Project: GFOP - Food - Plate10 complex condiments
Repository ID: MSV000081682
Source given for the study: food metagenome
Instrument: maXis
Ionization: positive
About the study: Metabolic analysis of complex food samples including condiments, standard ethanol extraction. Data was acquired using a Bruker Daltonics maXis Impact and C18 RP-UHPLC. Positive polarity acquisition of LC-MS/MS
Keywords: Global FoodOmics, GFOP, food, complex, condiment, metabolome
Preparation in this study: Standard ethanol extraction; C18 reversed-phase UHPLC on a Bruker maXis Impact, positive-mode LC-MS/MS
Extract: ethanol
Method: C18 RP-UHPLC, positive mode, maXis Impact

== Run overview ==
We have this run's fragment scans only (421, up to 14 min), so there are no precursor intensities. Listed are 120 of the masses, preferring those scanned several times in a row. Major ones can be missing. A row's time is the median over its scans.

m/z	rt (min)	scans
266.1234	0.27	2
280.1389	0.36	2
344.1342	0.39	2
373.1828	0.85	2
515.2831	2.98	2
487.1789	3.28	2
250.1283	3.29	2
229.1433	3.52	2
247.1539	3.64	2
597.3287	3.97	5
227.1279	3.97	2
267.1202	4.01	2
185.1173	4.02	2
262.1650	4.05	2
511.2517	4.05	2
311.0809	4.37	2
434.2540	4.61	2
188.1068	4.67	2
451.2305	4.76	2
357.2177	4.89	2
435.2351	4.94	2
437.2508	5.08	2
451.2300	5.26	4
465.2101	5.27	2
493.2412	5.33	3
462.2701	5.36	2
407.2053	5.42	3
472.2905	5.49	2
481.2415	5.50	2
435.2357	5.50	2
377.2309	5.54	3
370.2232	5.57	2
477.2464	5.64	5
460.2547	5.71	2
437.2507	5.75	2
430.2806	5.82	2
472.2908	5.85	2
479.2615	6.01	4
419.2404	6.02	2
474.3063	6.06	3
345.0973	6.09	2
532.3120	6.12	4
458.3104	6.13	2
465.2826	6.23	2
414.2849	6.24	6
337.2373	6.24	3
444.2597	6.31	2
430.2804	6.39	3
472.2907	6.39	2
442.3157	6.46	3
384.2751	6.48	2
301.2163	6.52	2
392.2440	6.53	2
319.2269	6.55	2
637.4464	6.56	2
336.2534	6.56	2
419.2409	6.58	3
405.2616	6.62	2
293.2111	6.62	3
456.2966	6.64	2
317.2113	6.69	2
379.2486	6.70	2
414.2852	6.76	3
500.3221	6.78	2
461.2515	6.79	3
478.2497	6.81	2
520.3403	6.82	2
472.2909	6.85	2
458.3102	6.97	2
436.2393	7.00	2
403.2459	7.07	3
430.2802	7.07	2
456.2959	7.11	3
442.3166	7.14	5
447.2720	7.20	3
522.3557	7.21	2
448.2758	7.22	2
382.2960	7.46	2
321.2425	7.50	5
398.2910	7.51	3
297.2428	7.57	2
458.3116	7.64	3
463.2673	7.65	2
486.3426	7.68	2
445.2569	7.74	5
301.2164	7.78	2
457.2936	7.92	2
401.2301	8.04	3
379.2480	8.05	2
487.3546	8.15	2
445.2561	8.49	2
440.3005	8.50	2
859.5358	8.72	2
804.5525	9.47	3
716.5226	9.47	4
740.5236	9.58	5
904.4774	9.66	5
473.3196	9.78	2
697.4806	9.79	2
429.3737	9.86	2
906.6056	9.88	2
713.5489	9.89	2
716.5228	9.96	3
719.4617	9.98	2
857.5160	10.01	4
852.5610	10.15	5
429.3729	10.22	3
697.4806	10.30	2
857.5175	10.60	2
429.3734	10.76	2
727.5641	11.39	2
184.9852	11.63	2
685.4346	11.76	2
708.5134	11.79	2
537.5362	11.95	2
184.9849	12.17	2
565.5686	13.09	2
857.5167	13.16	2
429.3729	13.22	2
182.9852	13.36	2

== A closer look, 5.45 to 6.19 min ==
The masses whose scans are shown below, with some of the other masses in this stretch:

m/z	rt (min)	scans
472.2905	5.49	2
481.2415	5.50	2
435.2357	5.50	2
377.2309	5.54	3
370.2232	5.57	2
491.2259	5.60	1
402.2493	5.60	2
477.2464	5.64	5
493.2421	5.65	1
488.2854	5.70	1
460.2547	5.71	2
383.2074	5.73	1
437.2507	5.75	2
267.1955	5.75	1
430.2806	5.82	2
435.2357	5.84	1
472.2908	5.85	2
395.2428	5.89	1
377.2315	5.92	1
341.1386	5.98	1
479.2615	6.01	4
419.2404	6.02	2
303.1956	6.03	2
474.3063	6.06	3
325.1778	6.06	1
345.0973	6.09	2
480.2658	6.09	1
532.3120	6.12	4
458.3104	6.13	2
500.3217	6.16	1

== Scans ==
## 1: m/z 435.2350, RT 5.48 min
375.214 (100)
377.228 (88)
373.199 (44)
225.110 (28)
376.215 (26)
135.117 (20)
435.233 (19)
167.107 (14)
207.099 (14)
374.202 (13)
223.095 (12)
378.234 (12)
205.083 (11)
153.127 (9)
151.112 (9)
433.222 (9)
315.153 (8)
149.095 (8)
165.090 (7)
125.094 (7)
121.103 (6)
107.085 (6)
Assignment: C22H36NaO7+; most likely C22H36O7 as [M+Na]+. No structure assigned. (p = 0.77).
Fragment ions:
- 435.233 C22H36NaO7+ precursor
- 377.228 C20H34NaO5+ (loss of C2H2O2)
- 375.214 C20H32NaO5+ (loss of C2H4O2)
- 225.110 C10H18NaO4+
- 207.099 C10H16NaO3+
- 205.083 C10H14NaO3+
- 167.107 C10H15O2+
- 165.090 C10H13O2+
- 149.095 C10H13O+
- 125.094 C6H14NaO+
- 107.085 C8H11+

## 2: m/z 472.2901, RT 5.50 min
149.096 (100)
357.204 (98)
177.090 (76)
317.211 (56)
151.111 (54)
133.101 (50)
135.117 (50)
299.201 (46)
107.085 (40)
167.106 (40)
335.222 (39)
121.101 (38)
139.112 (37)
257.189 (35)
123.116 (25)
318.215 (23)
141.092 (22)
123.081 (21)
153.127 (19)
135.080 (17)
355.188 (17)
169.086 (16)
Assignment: C24H42NO8+; most likely C24H38O8 as [M+NH4]+. No structure assigned. (p = 0.98).
Fragment ions:
- 357.204 C22H29O4+
- 355.188 C22H27O4+
- 335.222 C20H31O4+ (loss of C4H11NO4)
- 257.189 C18H25O+
- 177.090 C11H13O2+
- 169.086 C9H13O3+
- 167.106 C10H15O2+
- 149.096 C10H13O+
- 139.112 C9H15O+
- 135.080 C9H11O+
- 123.081 C8H11O+
- 107.085 C8H11+

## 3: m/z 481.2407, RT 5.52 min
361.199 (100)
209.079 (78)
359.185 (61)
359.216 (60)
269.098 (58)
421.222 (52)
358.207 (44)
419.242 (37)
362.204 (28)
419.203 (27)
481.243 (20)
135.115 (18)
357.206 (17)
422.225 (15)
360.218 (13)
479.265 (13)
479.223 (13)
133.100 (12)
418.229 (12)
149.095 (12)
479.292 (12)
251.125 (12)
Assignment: C23H38NaO9+; most likely C23H38O9 as [M+Na]+. No structure assigned. (p = 0.95).
Fragment ions:
- 481.243 C23H38NaO9+ precursor
- 419.242 C22H36NaO6+ (loss of CH2O3)
- 419.203 C21H32NaO7+ (loss of C2H6O2)
- 357.206 C22H29O4+
- 269.098 C11H18NaO6+
- 251.125 C12H20NaO4+
- 209.079 C9H14NaO4+
- 149.095 C10H13O+

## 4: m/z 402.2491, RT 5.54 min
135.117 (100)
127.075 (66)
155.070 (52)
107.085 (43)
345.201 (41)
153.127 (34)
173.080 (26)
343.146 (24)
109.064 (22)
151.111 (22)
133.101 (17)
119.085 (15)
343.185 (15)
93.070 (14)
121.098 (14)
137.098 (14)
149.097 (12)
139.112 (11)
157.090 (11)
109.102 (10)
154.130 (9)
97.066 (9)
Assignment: C20H36NO7+; most likely C20H32O7 as [M+NH4]+. No structure assigned. (p = 0.94).
Fragment ions:
- 173.080 C8H13O4+
- 155.070 C8H11O3+
- 149.097 C10H13O+
- 139.112 C9H15O+
- 127.075 C7H11O2+
- 119.085 C9H11+
- 109.064 C7H9O+
- 107.085 C8H11+
- 97.066 C6H9O+
- 93.070 C7H9+

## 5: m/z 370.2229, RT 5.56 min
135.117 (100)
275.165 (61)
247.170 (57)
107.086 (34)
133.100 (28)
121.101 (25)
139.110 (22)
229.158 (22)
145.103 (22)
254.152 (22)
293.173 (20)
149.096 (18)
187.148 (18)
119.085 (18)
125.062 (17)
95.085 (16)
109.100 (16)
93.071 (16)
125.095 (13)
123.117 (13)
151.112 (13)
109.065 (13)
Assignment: Candidate ion formulas, none certain: C19H32NO6+, score 0.53. If C19H32NO6+: assigned ions: 293.173 C17H25O4+, 275.165 C17H23O3+, 254.152 C17H20NO+, 247.170 C16H23O2+, 229.158 C16H21O+, 187.148 C14H19+, 149.096 C10H13O+, 119.085 C9H11+, 109.065 C7H9O+, 107.086 C8H11+, 95.085 C7H11+.

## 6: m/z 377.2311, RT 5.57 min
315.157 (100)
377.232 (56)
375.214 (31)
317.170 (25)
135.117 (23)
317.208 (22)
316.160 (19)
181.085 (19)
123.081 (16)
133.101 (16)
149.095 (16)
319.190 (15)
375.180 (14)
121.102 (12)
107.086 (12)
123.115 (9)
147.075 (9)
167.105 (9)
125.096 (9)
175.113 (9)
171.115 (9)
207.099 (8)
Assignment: Elutes with scan 1, and the two masses fit one molecule, C22H36O7, as [M+Na]+ there and [M+H-2H2O]+ here. From this scan alone: Small ions: 123.081 C8H11O+, 107.086 C8H11+.

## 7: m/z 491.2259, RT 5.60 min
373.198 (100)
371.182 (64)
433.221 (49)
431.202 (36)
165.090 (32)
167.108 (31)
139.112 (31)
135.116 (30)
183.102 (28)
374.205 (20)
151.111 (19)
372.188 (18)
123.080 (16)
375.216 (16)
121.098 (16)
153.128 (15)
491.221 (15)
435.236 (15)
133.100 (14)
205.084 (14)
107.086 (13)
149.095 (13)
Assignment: Tentative composition C24H36NaO9+. (p = 0.60).
Fragment ions:
- 491.221 C24H36NaO9+ precursor
- 431.202 C22H32NaO7+ (loss of C2H4O2)
- 374.205 C20H31NaO5+•
- 373.198 C20H30NaO5+ (loss of C4H6O4)
- 371.182 C20H28NaO5+ (loss of C4H8O4)
- 183.102 C10H15O3+
- 167.108 C10H15O2+
- 165.090 C10H13O2+
- 149.095 C10H13O+
- 139.112 C9H15O+
- 123.080 C8H11O+
- 107.086 C8H11+

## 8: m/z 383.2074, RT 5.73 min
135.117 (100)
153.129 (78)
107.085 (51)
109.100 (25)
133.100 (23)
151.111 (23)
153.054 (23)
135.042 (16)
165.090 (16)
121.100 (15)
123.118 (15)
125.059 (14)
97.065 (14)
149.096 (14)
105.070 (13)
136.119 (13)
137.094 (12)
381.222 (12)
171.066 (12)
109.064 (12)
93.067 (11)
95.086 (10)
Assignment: Small ions: 149.096 C10H13O+, 107.085 C8H11+, 105.070 C8H9+, 97.065 C6H9O+, 95.086 C7H11+.

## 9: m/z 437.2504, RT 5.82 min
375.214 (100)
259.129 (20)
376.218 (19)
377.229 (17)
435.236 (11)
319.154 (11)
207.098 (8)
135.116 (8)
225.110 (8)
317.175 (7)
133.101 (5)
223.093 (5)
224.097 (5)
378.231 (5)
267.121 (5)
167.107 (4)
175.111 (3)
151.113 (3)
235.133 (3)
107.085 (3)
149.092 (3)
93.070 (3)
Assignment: C22H38NaO7+; most likely C22H38O7 as [M+Na]+. No structure assigned. (p = 0.74).
Fragment ions:
- 377.229 C20H34NaO5+ (loss of C2H4O2)
- 317.175 C19H25O4+
- 259.129 C14H20NaO3+ (loss of C8H18O4)
- 225.110 C10H18NaO4+
- 223.093 C10H16NaO4+
- 207.098 C10H16NaO3+

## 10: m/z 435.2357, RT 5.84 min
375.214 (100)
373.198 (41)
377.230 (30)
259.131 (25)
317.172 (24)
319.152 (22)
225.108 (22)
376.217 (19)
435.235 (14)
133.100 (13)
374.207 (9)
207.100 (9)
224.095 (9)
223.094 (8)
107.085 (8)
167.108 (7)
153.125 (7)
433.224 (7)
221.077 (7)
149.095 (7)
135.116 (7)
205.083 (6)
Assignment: C22H36NaO7+; most likely C22H36O7 as [M+Na]+. No structure assigned. (p = 0.74).
Fragment ions:
- 435.235 C22H36NaO7+ precursor
- 375.214 C20H32NaO5+ (loss of C2H4O2)
- 373.198 C20H30NaO5+ (loss of C2H6O2)
- 319.152 C16H24NaO5+ (loss of C6H12O2)
- 317.172 C17H26NaO4+ (loss of C5H10O3)
- 259.131 C14H20NaO3+ (loss of C8H16O4)
- 223.094 C10H16NaO4+
- 207.100 C10H16NaO3+
- 205.083 C10H14NaO3+
- 167.108 C10H15O2+
- 149.095 C10H13O+
- 107.085 C8H11+

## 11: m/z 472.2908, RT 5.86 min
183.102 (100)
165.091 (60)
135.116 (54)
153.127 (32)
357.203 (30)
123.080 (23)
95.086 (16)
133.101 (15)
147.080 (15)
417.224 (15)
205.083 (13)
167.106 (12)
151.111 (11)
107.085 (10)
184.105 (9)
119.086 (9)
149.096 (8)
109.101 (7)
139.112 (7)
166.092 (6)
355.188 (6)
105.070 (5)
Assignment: C24H42NO8+; most likely C24H38O8 as [M+NH4]+. No structure assigned. (p = 0.97). Class: Prenol lipids.
Fragment ions:
- 355.188 C22H27O4+
- 183.102 C10H15O3+
- 167.106 C10H15O2+
- 165.091 C10H13O2+
- 149.096 C10H13O+
- 147.080 C10H11O+
- 139.112 C9H15O+
- 123.080 C8H11O+
- 119.086 C9H11+
- 109.101 C8H13+
- 107.085 C8H11+
- 105.070 C8H9+
- 95.086 C7H11+

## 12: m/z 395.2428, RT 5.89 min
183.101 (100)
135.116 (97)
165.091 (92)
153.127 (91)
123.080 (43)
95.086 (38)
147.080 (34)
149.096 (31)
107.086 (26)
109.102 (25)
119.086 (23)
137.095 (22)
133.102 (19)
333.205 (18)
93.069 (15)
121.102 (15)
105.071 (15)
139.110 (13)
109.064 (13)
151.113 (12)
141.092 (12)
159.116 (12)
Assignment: C22H35O6+; most likely C22H34O6 as [M+H]+. No structure assigned. (p = 0.83).
Fragment ions:
- 333.205 C20H29O4+ (loss of C2H6O2)
- 183.101 C10H15O3+
- 165.091 C10H13O2+
- 159.116 C12H15+
- 149.096 C10H13O+
- 147.080 C10H11O+
- 141.092 C8H13O2+
- 137.095 C9H13O+
- 123.080 C8H11O+
- 119.086 C9H11+
- 109.102 C8H13+
- 107.086 C8H11+
- 95.086 C7H11+
- 93.069 C7H9+

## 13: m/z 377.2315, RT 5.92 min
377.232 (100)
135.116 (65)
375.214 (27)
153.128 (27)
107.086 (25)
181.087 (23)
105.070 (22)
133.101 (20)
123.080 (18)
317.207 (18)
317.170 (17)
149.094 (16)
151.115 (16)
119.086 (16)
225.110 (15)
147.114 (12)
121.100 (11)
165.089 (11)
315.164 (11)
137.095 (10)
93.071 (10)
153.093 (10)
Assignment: Elutes with scan 10, and together they fit one molecule, C22H36O7, as [M+Na]+ there and [M+H-2H2O]+ here. That would make the ion C22H33O5+.

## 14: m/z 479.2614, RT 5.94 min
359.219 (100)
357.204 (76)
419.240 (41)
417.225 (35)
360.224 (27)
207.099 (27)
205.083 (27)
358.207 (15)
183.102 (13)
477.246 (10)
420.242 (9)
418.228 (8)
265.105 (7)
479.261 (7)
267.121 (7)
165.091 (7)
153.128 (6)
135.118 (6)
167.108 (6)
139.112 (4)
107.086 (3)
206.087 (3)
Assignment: C24H40NaO8+; most likely C24H40O8 as [M+Na]+. No structure assigned. (p = 0.97).
Fragment ions:
- 479.261 C24H40NaO8+ precursor
- 419.240 C22H36NaO6+ (loss of C2H4O2)
- 267.121 C12H20NaO5+
- 265.105 C12H18NaO5+
- 207.099 C10H16NaO3+
- 205.083 C10H14NaO3+
- 183.102 C10H15O3+
- 167.108 C10H15O2+
- 165.091 C10H13O2+

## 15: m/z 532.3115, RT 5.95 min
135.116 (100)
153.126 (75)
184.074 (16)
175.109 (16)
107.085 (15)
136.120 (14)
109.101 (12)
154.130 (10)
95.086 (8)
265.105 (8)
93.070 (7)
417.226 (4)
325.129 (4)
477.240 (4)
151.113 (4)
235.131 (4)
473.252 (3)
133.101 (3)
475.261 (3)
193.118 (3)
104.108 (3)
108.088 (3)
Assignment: C26H46NO10+; most likely C26H42O10 as [M+NH4]+. No structure assigned. (p = 0.80).
Fragment ions:
- 417.226 C24H33O6+
- 109.101 C8H13+
- 107.085 C8H11+
- 95.086 C7H11+
- 93.070 C7H9+

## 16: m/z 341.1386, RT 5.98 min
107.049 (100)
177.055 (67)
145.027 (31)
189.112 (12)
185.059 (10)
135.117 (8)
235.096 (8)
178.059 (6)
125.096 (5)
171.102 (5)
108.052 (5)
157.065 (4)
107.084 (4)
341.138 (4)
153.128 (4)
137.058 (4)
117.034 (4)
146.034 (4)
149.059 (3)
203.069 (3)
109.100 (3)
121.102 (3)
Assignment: C20H21O5+; most likely C20H20O5 as [M+H]+. No structure assigned. (p = 0.99).
Ranked candidates for C20H20O5 [M+H]+:
- COc1cc(C=CC(O)=CC(=O)CCc2ccc(O)cc2)ccc1O 0.26
- something else 0.74
Fragment ions:
- 341.138 C20H21O5+ precursor
- 235.096 C13H15O4+ (loss of C7H6O)
- 185.059 C12H9O2+ (loss of C8H12O3)
- 177.055 C10H9O3+ (loss of C10H12O2)
- 171.102 C9H15O3+ (loss of C11H6O2)
- 157.065 C11H9O+ (loss of C9H12O4)
- 145.027 C9H5O2+ (loss of C11H16O3)
- 125.096 C8H13O+
- 107.049 C7H7O+

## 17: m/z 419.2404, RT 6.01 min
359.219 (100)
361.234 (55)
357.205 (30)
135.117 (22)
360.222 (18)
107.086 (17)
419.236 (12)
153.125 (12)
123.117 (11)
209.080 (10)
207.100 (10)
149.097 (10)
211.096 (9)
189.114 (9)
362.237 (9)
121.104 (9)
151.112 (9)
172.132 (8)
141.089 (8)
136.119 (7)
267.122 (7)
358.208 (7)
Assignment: C22H36NaO6+; most likely C22H36O6 as [M+Na]+. No structure assigned. (p = 0.94). Class: Prenol lipids.
Fragment ions:
- 419.236 C22H36NaO6+ precursor
- 361.234 C20H34NaO4+ (loss of C2H2O2)
- 359.219 C20H32NaO4+ (loss of C2H4O2)
- 211.096 C11H15O4+
- 209.080 C11H13O4+
- 207.100 C10H16NaO3+
- 141.089 C6H14NaO2+
- 107.086 C8H11+

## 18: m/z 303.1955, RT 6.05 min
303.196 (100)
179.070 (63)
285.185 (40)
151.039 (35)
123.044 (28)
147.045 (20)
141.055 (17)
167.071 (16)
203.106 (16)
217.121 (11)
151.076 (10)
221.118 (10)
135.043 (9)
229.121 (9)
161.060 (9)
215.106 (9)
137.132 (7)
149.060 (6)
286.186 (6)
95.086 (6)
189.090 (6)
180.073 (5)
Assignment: The ion is C19H27O3+. (p = 1.00).
Fragment ions:
- 303.196 C19H27O3+ precursor
- 285.185 C19H25O2+ (loss of H2O)
- 229.121 C15H17O2+ (loss of C4H10O)
- 221.118 C13H17O3+ (loss of C6H10)
- 217.121 C14H17O2+ (loss of C5H10O)
- 215.106 C14H15O2+ (loss of C5H12O)
- 203.106 C13H15O2+ (loss of C6H12O)
- 189.090 C12H13O2+ (loss of C7H14O)
- 179.070 C10H11O3+ (loss of C9H16)
- 167.071 C9H11O3+ (loss of C10H16)
- 161.060 C10H9O2+ (loss of C9H18O)
- 151.076 C9H11O2+ (loss of C10H16O)
- 151.039 C8H7O3+ (loss of C11H20)
- 149.060 C9H9O2+ (loss of C10H18O)
- 147.045 C9H7O2+ (loss of C10H20O)
- 141.055 C7H9O3+ (loss of C12H18)
- 137.132 C10H17+ (loss of C9H10O3)
- 135.043 C8H7O2+ (loss of C11H20O)
- 123.044 C7H7O2+ (loss of C12H20O)
- 95.086 C7H11+

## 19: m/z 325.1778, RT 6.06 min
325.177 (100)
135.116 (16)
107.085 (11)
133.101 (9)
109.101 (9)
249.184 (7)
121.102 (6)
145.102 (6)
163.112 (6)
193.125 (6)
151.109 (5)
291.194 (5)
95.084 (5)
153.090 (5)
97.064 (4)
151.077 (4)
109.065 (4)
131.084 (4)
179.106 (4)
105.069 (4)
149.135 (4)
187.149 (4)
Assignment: Tentative composition C19H26NaO3+. (p = 0.78).
Fragment ions:
- 325.177 C19H26NaO3+ precursor
- 249.184 C16H25O2+ (loss of C3HNaO)
- 187.149 C14H19+ (loss of C5H7NaO3)
- 179.106 C11H15O2+ (loss of C8H11NaO)
- 163.112 C11H15O+ (loss of C8H11NaO2)
- 153.090 C9H13O2+ (loss of C10H13NaO)
- 109.101 C8H13+
- 109.065 C7H9O+
- 107.085 C8H11+
- 97.064 C6H9O+

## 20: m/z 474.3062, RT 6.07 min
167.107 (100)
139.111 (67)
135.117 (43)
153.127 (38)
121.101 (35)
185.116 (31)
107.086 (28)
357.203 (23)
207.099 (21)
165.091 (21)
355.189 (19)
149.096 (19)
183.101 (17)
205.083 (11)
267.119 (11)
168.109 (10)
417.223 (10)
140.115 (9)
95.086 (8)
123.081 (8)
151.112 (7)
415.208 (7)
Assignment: Elutes with scan 14, and the two masses fit one molecule, C24H40O8, as [M+Na]+ there and [M+NH4]+ here. The ion is then C24H44NO8+.
Fragment ions:
- 185.116 C10H17O3+
- 183.101 C10H15O3+
- 167.107 C10H15O2+
- 165.091 C10H13O2+
- 149.096 C10H13O+
- 139.111 C9H15O+
- 123.081 C8H11O+
- 107.086 C8H11+
- 95.086 C7H11+

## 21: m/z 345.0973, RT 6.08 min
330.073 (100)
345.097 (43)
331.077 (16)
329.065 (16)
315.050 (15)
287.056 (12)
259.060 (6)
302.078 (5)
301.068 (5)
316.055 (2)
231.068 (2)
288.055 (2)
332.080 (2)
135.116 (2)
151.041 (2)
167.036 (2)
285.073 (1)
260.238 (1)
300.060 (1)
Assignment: [M+H]+ of C18H16O7; best candidate, uncertain: Pachypodol, COc1cc(O)c2c(=O)c(OC)c(-c3ccc(O)c(OC)c3)oc2c1. (p = 0.50). Class: Flavonoids.
Ranked candidates for C18H16O7 [M+H]+:
- Pachypodol, COc1cc(O)c2c(=O)c(OC)c(-c3ccc(O)c(OC)c3)oc2c1 0.50
- Ayanin, COc1cc(O)c2c(=O)c(OC)c(-c3ccc(OC)c(O)c3)oc2c1 0.11
- something else 0.39
Fragment ions:
- 345.097 C18H17O7+ precursor
- 330.073 C17H14O7+•
- 329.065 C17H13O7+ (loss of CH4)
- 315.050 C16H11O7+ (loss of C2H6)
- 287.056 C15H11O6+ (loss of C3H6O)
- 259.060 C14H11O5+ (loss of C4H6O2)

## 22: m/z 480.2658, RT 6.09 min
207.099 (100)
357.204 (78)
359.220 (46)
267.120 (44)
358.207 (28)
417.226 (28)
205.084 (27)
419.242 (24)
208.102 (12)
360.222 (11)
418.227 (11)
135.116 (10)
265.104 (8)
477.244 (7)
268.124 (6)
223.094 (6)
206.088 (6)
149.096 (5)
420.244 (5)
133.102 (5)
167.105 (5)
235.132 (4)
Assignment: C24H40NaO8+; most likely C24H40O8 as [M+Na]+. No structure assigned. What was isolated is the M+1 isotope of that ion. (p = 0.88)

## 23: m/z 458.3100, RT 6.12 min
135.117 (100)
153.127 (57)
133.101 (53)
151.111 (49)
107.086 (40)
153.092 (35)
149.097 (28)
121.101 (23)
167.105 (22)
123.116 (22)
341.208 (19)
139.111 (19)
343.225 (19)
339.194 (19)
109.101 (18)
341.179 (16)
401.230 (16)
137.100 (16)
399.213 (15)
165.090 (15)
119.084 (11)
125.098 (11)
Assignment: C24H44NO7+; most likely C24H40O7 as [M+NH4]+. No structure assigned. (p = 0.91).
Fragment ions:
- 343.225 C22H31O3+
- 153.092 C9H13O2+
- 149.097 C10H13O+
- 139.111 C9H15O+
- 109.101 C8H13+
- 107.086 C8H11+

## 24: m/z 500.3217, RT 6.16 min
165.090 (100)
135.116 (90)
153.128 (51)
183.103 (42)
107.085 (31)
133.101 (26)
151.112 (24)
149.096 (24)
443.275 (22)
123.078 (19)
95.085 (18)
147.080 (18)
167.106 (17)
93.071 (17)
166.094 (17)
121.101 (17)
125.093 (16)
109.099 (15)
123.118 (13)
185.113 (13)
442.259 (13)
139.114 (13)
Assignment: C26H46NO8+; most likely C26H42O8 as [M+NH4]+. No structure assigned. (p = 0.77).
Fragment ions:
- 183.103 C10H15O3+
- 167.106 C10H15O2+
- 165.090 C10H13O2+
- 149.096 C10H13O+
- 147.080 C10H11O+
- 107.085 C8H11+
- 95.085 C7H11+
- 93.071 C7H9+

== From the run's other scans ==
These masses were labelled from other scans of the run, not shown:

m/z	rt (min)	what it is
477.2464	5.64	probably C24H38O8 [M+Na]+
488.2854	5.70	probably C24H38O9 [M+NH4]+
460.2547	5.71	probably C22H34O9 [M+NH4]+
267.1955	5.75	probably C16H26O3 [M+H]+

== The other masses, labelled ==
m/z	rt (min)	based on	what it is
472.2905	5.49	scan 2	probably C24H38O8 [M+NH4]+
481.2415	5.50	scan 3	probably C23H38O9 [M+Na]+
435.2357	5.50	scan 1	probably C22H36O7 [M+Na]+
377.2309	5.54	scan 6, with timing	probably [M+H-2H2O]+ of the molecule that gives 435.2357 (C22H36O7)
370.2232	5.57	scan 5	unknown
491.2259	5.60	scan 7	tentatively C24H36NaO9+
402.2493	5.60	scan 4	probably C20H32O7 [M+NH4]+
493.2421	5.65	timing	probably [M+Na]+ of the molecule that gives 488.2854 (C24H38O9)
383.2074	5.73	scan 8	unknown
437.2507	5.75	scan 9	probably C22H38O7 [M+Na]+
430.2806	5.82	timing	probably [M+NH4]+ of the molecule that gives 435.2357 (C22H36O7)
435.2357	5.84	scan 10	probably C22H36O7 [M+Na]+
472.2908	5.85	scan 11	probably C24H38O8 [M+NH4]+
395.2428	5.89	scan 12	probably C22H34O6 [M+H]+
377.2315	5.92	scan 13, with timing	probably [M+H-2H2O]+ of the molecule that gives 435.2357 (C22H36O7)
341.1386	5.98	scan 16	probably C20H20O5 [M+H]+
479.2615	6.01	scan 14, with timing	probably [M+Na]+ of the molecule that gives 474.3063 (C24H40O8)
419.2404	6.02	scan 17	probably C22H36O6 [M+Na]+
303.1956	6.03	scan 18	C19H27O3+
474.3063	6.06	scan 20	probably C24H40O8 [M+NH4]+
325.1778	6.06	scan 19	tentatively C19H26NaO3+
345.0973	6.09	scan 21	tentatively Pachypodol, C18H16O7 [M+H]+
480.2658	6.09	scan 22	perhaps an isotope peak of C24H40NaO8+
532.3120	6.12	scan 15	probably C26H42O10 [M+NH4]+
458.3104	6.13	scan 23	probably C24H40O7 [M+NH4]+
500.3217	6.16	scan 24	probably C26H42O8 [M+NH4]+

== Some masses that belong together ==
- At 5.50 min, 2 masses probably come from one molecule, C22H36O7: 435.2357 [M+Na]+ and 377.2309 [M+H-2H2O]+.
- At 5.70 min, 2 masses probably come from one molecule, C24H38O9: 488.2854 [M+NH4]+ and 493.2421 [M+Na]+.
- At 5.84 min, 3 masses probably come from one molecule, C22H36O7: 435.2357 [M+Na]+, 430.2806 [M+NH4]+ and 377.2315 [M+H-2H2O]+.
- At 6.06 min, 2 masses probably come from one molecule, C24H40O8: 474.3063 [M+NH4]+ and 479.2615 [M+Na]+.